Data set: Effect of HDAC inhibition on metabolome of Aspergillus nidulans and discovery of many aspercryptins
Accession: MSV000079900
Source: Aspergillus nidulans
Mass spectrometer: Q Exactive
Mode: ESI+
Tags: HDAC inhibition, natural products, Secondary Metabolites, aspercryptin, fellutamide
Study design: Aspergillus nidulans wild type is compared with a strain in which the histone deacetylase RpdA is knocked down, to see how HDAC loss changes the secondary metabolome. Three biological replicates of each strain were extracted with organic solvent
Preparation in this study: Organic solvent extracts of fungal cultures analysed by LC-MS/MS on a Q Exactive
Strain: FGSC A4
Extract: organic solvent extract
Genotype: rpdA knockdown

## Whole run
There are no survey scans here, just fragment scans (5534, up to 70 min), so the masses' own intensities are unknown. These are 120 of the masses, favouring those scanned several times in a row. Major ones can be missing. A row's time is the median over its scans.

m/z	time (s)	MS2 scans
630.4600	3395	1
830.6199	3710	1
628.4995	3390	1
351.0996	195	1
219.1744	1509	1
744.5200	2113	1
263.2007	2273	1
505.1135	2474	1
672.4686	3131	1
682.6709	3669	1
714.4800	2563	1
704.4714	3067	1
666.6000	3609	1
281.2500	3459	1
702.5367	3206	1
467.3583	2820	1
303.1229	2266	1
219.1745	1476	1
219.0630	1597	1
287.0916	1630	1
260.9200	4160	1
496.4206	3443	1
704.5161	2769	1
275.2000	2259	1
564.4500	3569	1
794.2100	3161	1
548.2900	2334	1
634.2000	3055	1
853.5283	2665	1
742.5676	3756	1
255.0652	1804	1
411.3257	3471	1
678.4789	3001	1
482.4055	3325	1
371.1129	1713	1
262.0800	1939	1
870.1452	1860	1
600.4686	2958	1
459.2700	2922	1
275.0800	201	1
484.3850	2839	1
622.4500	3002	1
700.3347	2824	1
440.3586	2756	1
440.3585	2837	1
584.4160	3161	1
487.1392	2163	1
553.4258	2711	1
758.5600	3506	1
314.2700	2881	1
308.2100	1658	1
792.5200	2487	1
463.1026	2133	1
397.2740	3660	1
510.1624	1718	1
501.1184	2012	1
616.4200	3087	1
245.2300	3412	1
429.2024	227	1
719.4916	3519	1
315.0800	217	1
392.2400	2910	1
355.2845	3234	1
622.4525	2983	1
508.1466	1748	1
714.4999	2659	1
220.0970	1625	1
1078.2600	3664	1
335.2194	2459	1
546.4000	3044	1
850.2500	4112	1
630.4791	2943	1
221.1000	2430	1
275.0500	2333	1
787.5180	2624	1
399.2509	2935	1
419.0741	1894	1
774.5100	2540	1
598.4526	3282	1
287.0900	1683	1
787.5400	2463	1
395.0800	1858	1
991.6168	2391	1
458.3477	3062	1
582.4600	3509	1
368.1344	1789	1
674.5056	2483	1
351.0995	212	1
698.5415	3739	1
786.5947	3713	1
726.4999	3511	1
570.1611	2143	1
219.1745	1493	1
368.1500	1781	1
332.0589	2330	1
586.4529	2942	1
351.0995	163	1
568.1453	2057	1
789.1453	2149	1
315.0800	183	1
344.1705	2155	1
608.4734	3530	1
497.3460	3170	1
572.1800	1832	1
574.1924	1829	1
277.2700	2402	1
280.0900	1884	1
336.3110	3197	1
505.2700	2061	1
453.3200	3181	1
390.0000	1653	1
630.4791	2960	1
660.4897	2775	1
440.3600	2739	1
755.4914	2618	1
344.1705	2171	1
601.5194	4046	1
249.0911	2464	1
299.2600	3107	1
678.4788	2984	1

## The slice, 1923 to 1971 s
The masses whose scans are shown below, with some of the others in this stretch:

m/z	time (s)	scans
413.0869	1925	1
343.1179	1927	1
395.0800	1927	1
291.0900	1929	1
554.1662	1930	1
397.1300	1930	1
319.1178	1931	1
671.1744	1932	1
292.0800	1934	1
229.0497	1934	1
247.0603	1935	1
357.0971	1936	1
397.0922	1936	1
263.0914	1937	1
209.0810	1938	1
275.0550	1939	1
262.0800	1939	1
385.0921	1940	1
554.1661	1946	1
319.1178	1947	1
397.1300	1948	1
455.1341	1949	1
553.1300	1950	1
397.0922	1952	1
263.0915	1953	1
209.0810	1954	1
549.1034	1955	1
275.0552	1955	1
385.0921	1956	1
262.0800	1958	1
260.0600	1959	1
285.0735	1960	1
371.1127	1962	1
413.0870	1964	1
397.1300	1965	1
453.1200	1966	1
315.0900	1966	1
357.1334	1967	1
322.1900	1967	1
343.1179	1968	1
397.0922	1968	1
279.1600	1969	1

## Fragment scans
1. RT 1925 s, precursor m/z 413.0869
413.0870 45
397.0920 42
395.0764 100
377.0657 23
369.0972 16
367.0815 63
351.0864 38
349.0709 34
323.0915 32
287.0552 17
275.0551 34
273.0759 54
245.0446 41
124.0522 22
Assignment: Candidate ion formulas, none certain: C21H17O9+, score 0.69; C13H21N2O11S+, score 0.30. Assuming C21H17O9+: peaks explained: 395.0764 C21H15O8+, 377.0657 C21H13O7+, 369.0972 C20H17O7+, 367.0815 C20H15O7+, 351.0864 C20H15O6+, 349.0709 C20H13O6+, 323.0915 C19H15O5+, 287.0552 C15H11O6+, 275.0551 C14H11O6+, 273.0759 C15H13O5+, 245.0446 C13H9O5+. Losses from the precursor: H2O to 395.0764, 2 H2O to 377.0657, CH2O2 to 367.0815, CH2O2 + H2O to 349.0709.

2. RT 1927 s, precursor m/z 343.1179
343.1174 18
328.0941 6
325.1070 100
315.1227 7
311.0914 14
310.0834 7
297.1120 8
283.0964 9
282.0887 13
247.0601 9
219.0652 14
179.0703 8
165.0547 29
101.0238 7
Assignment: Tentatively 12a-HYDROXY-5-DEOXYDEHYDROMUNDUSERONE, COc1ccc2c(c1)OC1(O)COc3cc(OC)c(OC)cc3C1=C2 or a related isomer (C19H18O6, [M+H]+).
Peaks:
- 343.1174 precursor
- 325.1070 C19H17O5+ loss of H2O
- 315.1227 C18H19O5+ loss of CO
- 311.0914 C18H15O5+ loss of CH4O
- 297.1120 C18H17O4+ loss of CH2O2
- 283.0964 C17H15O4+ loss of C2H4O2
- 282.0887 C17H14O4+•
- 247.0601 C13H11O5+ loss of C6H8O
- 219.0652 C12H11O4+
- 179.0703 C10H11O3+
- 165.0547 C9H9O3+
- 101.0238 C4H5O3+
Possible structures for C19H18O6 [M+H]+ (probability):
- 12a-HYDROXY-5-DEOXYDEHYDROMUNDUSERONE, COc1ccc2c(c1)OC1(O)COc3cc(OC)c(OC)cc3C1=C2 (0.15)
- something else (0.85)

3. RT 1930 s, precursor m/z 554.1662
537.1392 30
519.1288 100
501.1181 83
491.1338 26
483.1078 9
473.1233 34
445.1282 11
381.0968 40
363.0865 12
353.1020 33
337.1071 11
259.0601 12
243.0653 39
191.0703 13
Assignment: Ion C28H28NO11+, likely [M+NH4]+ of C28H24O11; structure open.
Peaks:
- 537.1392 C28H25O11+ loss of NH3
- 519.1288 C28H23O10+ loss of H2O + NH3
- 501.1181 C28H21O9+ loss of 2 H2O + NH3
- 491.1338 C27H23O9+ loss of CH5NO2
- 483.1078 C28H19O8+
- 473.1233 C27H21O8+
- 445.1282 C26H21O7+
- 381.0968 C21H17O7+
- 363.0865 C21H15O6+
- 353.1020 C20H17O6+
- 337.1071 C20H17O5+
- 259.0601 C14H11O5+
- 243.0653 C14H11O4+
- 191.0703 C11H11O3+

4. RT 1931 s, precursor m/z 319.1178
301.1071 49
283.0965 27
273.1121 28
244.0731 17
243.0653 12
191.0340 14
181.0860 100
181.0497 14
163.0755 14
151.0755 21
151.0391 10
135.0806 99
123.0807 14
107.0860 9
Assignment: Ion C17H19O6+, likely [M+H]+ of C17H18O6; structure open.
Peaks:
- 301.1071 C17H17O5+ loss of H2O
- 283.0965 C17H15O4+ loss of 2 H2O
- 273.1121 C16H17O4+ loss of CH2O2
- 244.0731 C14H12O4+•
- 243.0653 C14H11O4+ loss of C3H8O2
- 191.0340 C10H7O4+
- 181.0860 C10H13O3+
- 181.0497 C9H9O4+
- 163.0755 C10H11O2+
- 151.0755 C9H11O2+
- 151.0391 C8H7O3+
- 135.0806 C9H11O+
- 123.0807 C8H11O+
- 107.0860 C8H11+
Possible structures for C17H18O6 [M+H]+ (probability):
- Versispiroketal A, CC1=CC(=O)C2(O)CC(C)(O)C1C21Oc2cc(C)cc(O)c2O1 (0.18)
- something else (0.82)

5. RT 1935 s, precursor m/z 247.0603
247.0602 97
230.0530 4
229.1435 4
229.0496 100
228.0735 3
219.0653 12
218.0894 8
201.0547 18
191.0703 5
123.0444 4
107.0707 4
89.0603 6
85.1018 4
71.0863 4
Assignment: The ion is C13H11O5+.
Peaks:
- 247.0602 precursor
- 229.0496 C13H9O4+ loss of H2O
- 219.0653 C12H11O4+ loss of CO
- 201.0547 C12H9O3+ loss of CH2O2
- 191.0703 C11H11O3+ loss of C2O2

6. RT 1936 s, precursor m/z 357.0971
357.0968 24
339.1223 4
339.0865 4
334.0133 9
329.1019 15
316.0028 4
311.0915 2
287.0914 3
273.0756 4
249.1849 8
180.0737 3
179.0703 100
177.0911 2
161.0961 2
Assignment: Ion C19H17O7+, likely [M+H]+ of C19H16O7; structure open.
Peaks:
- 357.0968 precursor
- 329.1019 C18H17O6+ loss of CO
- 179.0703 C10H11O3+

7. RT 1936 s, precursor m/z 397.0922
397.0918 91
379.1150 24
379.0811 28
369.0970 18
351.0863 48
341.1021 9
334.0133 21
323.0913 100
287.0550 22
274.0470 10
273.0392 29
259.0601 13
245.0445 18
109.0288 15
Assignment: The ion is C21H17O8+.
Peaks:
- 397.0918 precursor
- 379.0811 C21H15O7+ loss of H2O
- 369.0970 C20H17O7+ loss of CO
- 351.0863 C20H15O6+ loss of CH2O2
- 341.1021 C19H17O6+ loss of C2O2
- 323.0913 C19H15O5+ loss of C2H2O3
- 287.0550 C15H11O6+
- 273.0392 C14H9O6+
- 259.0601 C14H11O5+
- 245.0445 C13H9O5+
- 109.0288 C6H5O2+

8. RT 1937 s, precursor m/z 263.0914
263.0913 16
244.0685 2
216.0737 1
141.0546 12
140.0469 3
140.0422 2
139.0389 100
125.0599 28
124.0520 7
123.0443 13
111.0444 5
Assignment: [M+H]+ of violaceol-II (C14H14O5); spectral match. Cc1cc(O)c(Oc2cc(C)cc(O)c2O)c(O)c1 The spectrum does not separate it from violaceol i (Cc1cc(O)c(O)c(Oc2cc(C)cc(O)c2O)c1). Belongs to Benzenoids > Benzene and substituted derivatives.
Peaks:
- 263.0913 precursor
- 141.0546 C7H9O3+
- 139.0389 C7H7O3+
- 125.0599 C7H9O2+
- 123.0443 C7H7O2+
- 111.0444 C6H7O2+

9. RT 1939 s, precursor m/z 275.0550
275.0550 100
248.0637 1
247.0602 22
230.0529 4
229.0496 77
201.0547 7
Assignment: The ion is C14H11O6+.
Peaks:
- 275.0550 precursor
- 247.0602 C13H11O5+ loss of CO
- 229.0496 C13H9O4+ loss of CH2O2
- 201.0547 C12H9O3+ loss of C2H2O3

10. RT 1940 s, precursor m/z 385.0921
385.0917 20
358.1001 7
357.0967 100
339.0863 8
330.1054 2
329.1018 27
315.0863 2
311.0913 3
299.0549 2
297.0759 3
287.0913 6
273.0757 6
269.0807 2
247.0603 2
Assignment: The ion is C20H17O8+.
Peaks:
- 385.0917 precursor
- 357.0967 C19H17O7+ loss of CO
- 339.0863 C19H15O6+ loss of CH2O2
- 329.1018 C18H17O6+ loss of C2O2
- 287.0913 C16H15O5+ loss of C4H2O3
- 273.0757 C15H13O5+

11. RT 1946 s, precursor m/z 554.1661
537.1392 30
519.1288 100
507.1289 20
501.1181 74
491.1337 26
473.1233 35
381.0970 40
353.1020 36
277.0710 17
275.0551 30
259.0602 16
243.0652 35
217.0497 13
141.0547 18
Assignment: Ion C28H28NO11+, likely [M+NH4]+ of C28H24O11; structure open.
Peaks:
- 537.1392 C28H25O11+ loss of NH3
- 519.1288 C28H23O10+ loss of H2O + NH3
- 507.1289 C27H23O10+ loss of CH5NO
- 501.1181 C28H21O9+ loss of 2 H2O + NH3
- 491.1337 C27H23O9+ loss of CH5NO2
- 473.1233 C27H21O8+
- 381.0970 C21H17O7+
- 353.1020 C20H17O6+
- 277.0710 C14H13O6+
- 275.0551 C14H11O6+
- 259.0602 C14H11O5+
- 243.0652 C14H11O4+
- 217.0497 C12H9O4+
- 141.0547 C7H9O3+

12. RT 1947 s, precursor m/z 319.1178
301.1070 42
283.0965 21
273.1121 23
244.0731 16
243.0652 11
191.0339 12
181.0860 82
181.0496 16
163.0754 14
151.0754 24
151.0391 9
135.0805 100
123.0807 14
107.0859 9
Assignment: Ion C17H19O6+, likely [M+H]+ of C17H18O6; structure open.
Peaks:
- 301.1070 C17H17O5+ loss of H2O
- 283.0965 C17H15O4+ loss of 2 H2O
- 273.1121 C16H17O4+ loss of CH2O2
- 244.0731 C14H12O4+•
- 243.0652 C14H11O4+ loss of C3H8O2
- 191.0339 C10H7O4+
- 181.0860 C10H13O3+
- 181.0496 C9H9O4+
- 163.0754 C10H11O2+
- 151.0754 C9H11O2+
- 151.0391 C8H7O3+
- 135.0805 C9H11O+
- 123.0807 C8H11O+
- 107.0859 C8H11+
Possible structures for C17H18O6 [M+H]+ (probability):
- Versispiroketal A, CC1=CC(=O)C2(O)CC(C)(O)C1C21Oc2cc(C)cc(O)c2O1 (0.18)
- something else (0.82)

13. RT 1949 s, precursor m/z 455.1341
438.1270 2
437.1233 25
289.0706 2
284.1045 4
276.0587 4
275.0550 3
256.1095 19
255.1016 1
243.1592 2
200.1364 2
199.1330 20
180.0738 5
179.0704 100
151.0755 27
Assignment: The ion is C24H23O9+.
Peaks:
- 437.1233 C24H21O8+ loss of H2O
- 256.1095 C16H16O3+•
- 179.0704 C10H11O3+
- 151.0755 C9H11O2+

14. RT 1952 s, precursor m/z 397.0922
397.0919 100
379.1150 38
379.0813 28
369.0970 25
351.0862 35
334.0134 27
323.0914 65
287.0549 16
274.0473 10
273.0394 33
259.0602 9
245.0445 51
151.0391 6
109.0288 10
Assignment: Ion C21H17O8+, likely [M+H]+ of C21H16O8; structure open.
Peaks:
- 397.0919 precursor
- 379.0813 C21H15O7+ loss of H2O
- 369.0970 C20H17O7+ loss of CO
- 351.0862 C20H15O6+ loss of CH2O2
- 323.0914 C19H15O5+ loss of C2H2O3
- 287.0549 C15H11O6+
- 274.0473 C14H10O6+•
- 273.0394 C14H9O6+
- 259.0602 C14H11O5+
- 245.0445 C13H9O5+
- 151.0391 C8H7O3+
- 109.0288 C6H5O2+
Possible structures for C21H16O8 [M+H]+ (probability):
- CC1=CC(=O)C2(O)C(=O)C3=C(O)C(=O)C4=C(Oc5cc(C)cc(O)c5O4)C3(C)C12 (0.26)
- CC1=CC(=O)C2(O)C(=O)C3=C(O)C(=O)C4=C(Oc5c(O)cc(C)cc5O4)C3(C)C12 (0.17)
- something else (0.57)

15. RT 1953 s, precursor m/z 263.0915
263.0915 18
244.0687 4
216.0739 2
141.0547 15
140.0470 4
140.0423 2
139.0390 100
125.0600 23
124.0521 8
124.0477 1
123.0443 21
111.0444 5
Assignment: C14H14O5, seen as [M+H]+. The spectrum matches violaceol-II, Cc1cc(O)c(Oc2cc(C)cc(O)c2O)c(O)c1 (MSI level 2). Could also be violaceol i (Cc1cc(O)c(O)c(Oc2cc(C)cc(O)c2O)c1). Belongs to Benzenoids / Benzene and substituted derivatives.
Peaks:
- 263.0915 precursor
- 141.0547 C7H9O3+
- 139.0390 C7H7O3+
- 125.0600 C7H9O2+
- 123.0443 C7H7O2+
- 111.0444 C6H7O2+

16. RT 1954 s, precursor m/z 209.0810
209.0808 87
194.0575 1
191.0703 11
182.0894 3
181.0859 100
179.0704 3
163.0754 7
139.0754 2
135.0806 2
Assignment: The ion is C11H13O4+.
Peaks:
- 209.0808 precursor
- 191.0703 C11H11O3+ loss of H2O
- 181.0859 C10H13O3+ loss of CO
- 163.0754 C10H11O2+ loss of CH2O2

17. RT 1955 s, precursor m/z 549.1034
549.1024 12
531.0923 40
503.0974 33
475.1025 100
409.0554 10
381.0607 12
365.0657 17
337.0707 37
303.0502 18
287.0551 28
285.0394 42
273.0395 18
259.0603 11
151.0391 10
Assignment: Precursor ion composition C28H21O12+; no structure assigned.
Peaks:
- 549.1024 precursor
- 531.0923 C28H19O11+ loss of H2O
- 503.0974 C27H19O10+ loss of CH2O2
- 475.1025 C26H19O9+ loss of C2H2O3
- 409.0554 C21H13O9+
- 381.0607 C20H13O8+
- 365.0657 C20H13O7+
- 337.0707 C19H13O6+
- 303.0502 C15H11O7+
- 287.0551 C15H11O6+
- 285.0394 C15H9O6+
- 273.0395 C14H9O6+
- 259.0603 C14H11O5+
- 151.0391 C8H7O3+

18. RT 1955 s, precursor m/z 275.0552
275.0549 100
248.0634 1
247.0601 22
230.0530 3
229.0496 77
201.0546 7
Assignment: The ion is C14H11O6+.
Peaks:
- 275.0549 precursor
- 247.0601 C13H11O5+ loss of CO
- 229.0496 C13H9O4+ loss of CH2O2
- 201.0546 C12H9O3+ loss of C2H2O3

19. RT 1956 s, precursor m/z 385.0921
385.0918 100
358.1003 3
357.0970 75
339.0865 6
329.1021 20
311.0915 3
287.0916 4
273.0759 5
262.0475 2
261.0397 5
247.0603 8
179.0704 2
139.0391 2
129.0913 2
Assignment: The ion is C20H17O8+.
Peaks:
- 385.0918 precursor
- 357.0970 C19H17O7+ loss of CO
- 339.0865 C19H15O6+ loss of CH2O2
- 329.1021 C18H17O6+ loss of C2O2
- 287.0916 C16H15O5+ loss of C4H2O3
- 273.0759 C15H13O5+
- 261.0397 C13H9O6+
- 247.0603 C13H11O5+

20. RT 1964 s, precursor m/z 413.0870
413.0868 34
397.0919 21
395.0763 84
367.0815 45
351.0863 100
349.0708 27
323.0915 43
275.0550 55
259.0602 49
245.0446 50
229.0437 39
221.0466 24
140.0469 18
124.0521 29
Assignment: The ion is C21H17O9+. This scan alone may not settle the call.
Peaks:
- 413.0868 precursor
- 395.0763 C21H15O8+ loss of H2O
- 367.0815 C20H15O7+ loss of CH2O2
- 351.0863 C20H15O6+ loss of CH2O3
- 349.0708 C20H13O6+ loss of CH2O2 + H2O
- 323.0915 C19H15O5+ loss of C2H2O4
- 275.0550 C14H11O6+
- 259.0602 C14H11O5+
- 245.0446 C13H9O5+
- 140.0469 C7H8O3+•
- 124.0521 C7H8O2+•

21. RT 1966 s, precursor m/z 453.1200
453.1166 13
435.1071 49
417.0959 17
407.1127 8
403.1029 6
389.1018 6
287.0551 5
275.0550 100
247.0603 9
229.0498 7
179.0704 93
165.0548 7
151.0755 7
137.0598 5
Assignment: Likely calcium adduct ion: CaC17H30O9Cl+.

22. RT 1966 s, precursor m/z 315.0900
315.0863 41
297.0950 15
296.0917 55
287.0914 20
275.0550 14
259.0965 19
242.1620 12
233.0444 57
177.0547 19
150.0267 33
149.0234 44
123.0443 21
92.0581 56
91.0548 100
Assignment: Fragments with one fitting formula: 123.0443 C7H7O2+, 91.0548 C7H7+. Possible markers: 91.0548 (benzyl or tropylium).

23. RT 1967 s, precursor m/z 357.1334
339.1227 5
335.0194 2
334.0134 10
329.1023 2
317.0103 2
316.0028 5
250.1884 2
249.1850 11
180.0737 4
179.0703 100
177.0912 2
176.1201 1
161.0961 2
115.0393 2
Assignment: The ion is C20H21O6+.
Peaks:
- 339.1227 C20H19O5+ loss of H2O
- 179.0703 C10H11O3+

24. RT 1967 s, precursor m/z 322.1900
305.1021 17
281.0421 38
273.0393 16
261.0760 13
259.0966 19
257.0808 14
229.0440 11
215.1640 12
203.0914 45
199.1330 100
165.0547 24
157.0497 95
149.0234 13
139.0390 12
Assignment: Not annotated.

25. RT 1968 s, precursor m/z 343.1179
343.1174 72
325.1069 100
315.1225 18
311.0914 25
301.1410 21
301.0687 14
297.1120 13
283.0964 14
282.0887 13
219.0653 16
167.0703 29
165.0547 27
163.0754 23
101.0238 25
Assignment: The ion is C19H19O6+.
Peaks:
- 343.1174 precursor
- 325.1069 C19H17O5+ loss of H2O
- 315.1225 C18H19O5+ loss of CO
- 311.0914 C18H15O5+ loss of CH4O
- 297.1120 C18H17O4+ loss of CH2O2
- 283.0964 C17H15O4+ loss of C2H4O2
- 282.0887 C17H14O4+•
- 219.0653 C12H11O4+
- 167.0703 C9H11O3+
- 165.0547 C9H9O3+
- 163.0754 C10H11O2+
- 101.0238 C4H5O3+

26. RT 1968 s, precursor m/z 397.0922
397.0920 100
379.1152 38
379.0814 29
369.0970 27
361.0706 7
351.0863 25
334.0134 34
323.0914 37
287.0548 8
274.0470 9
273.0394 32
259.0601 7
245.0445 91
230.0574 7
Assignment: Ion C21H17O8+, likely [M+H]+ of C21H16O8; structure open.
Peaks:
- 397.0920 precursor
- 379.0814 C21H15O7+ loss of H2O
- 369.0970 C20H17O7+ loss of CO
- 361.0706 C21H13O6+ loss of 2 H2O
- 351.0863 C20H15O6+ loss of CH2O2
- 323.0914 C19H15O5+ loss of C2H2O3
- 287.0548 C15H11O6+
- 274.0470 C14H10O6+•
- 273.0394 C14H9O6+
- 259.0601 C14H11O5+
- 245.0445 C13H9O5+
Possible structures for C21H16O8 [M+H]+ (probability):
- CC1=CC(=O)C2(O)C(=O)C3=C(O)C(=O)C4=C(Oc5cc(C)cc(O)c5O4)C3(C)C12 (0.20)
- CC1=CC(=O)C2(O)C(=O)C3=C(O)C(=O)C4=C(Oc5c(O)cc(C)cc5O4)C3(C)C12 (0.06)
- something else (0.74)

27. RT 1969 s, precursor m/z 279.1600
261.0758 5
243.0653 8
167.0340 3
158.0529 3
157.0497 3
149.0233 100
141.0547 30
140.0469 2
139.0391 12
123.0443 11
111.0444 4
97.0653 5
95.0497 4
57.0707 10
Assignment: Likely Dibutyl phthalate, CCCCOC(=O)c1ccccc1C(=O)OCCCC or a close isomer (C16H22O4, [M+H]+). Likely class: Benzene and substituted derivatives.
Peaks:
- 149.0233 C8H5O3+
- 141.0547 C7H9O3+
- 139.0391 C7H7O3+
- 123.0443 C7H7O2+
- 97.0653 C6H9O+
- 57.0707 C4H9+

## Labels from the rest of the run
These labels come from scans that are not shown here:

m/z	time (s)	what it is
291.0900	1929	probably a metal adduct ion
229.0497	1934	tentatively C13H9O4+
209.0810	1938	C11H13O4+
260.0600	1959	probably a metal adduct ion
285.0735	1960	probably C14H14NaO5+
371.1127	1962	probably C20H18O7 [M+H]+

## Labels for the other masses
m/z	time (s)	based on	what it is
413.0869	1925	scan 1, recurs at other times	not assigned (perhaps background, or a peak's tail)
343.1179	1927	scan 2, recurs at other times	tentatively 12a-HYDROXY-5-DEOXYDEHYDROMUNDUSERONE or an isomer, C19H18O6 [M+H]+ (perhaps background, or a peak's tail)
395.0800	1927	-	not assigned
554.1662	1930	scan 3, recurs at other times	probably C28H24O11 [M+NH4]+ (perhaps background, or a peak's tail)
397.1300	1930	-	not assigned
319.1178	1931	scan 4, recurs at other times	probably C17H18O6 [M+H]+ (perhaps background, or a peak's tail)
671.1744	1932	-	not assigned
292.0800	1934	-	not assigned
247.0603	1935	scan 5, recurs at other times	C13H11O5+ (perhaps background, or a peak's tail)
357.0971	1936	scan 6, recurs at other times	probably C19H16O7 [M+H]+ (perhaps background, or a peak's tail)
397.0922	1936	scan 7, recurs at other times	C21H17O8+ (perhaps background, or a peak's tail)
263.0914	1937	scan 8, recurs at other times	putatively violaceol-II or an isomer, C14H14O5 [M+H]+ (perhaps background, or a peak's tail)
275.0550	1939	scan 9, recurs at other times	C14H11O6+ (perhaps background, or a peak's tail)
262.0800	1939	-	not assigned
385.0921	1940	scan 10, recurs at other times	C20H17O8+ (perhaps background, or a peak's tail)
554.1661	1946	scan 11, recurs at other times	probably C28H24O11 [M+NH4]+ (perhaps background, or a peak's tail)
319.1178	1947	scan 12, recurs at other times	probably C17H18O6 [M+H]+ (perhaps background, or a peak's tail)
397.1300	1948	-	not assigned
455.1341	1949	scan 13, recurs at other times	C24H23O9+ (perhaps background, or a peak's tail)
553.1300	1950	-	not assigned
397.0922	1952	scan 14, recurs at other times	probably C21H16O8 [M+H]+ (perhaps background, or a peak's tail)
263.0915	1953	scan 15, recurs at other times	putatively violaceol-II or an isomer, C14H14O5 [M+H]+ (perhaps background, or a peak's tail)
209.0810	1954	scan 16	C11H13O4+
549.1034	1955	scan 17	C28H21O12+
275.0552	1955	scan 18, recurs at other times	C14H11O6+ (perhaps background, or a peak's tail)
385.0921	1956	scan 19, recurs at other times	C20H17O8+ (perhaps background, or a peak's tail)
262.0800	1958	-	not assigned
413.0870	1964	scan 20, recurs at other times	probably C21H17O9+ (perhaps background, or a peak's tail)
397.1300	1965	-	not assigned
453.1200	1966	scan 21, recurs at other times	probably a calcium adduct ion (perhaps background, or a peak's tail)
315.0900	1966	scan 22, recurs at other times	not assigned (perhaps background, or a peak's tail)
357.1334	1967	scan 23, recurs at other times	C20H21O6+ (perhaps background, or a peak's tail)
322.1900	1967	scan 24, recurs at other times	not assigned (perhaps background, or a peak's tail)
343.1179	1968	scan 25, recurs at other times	C19H19O6+ (perhaps background, or a peak's tail)
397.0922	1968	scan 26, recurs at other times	probably C21H16O8 [M+H]+ (perhaps background, or a peak's tail)
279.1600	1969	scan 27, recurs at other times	likely Dibutyl phthalate or an isomer, C16H22O4 [M+H]+, usually a lab contaminant (perhaps background, or a peak's tail)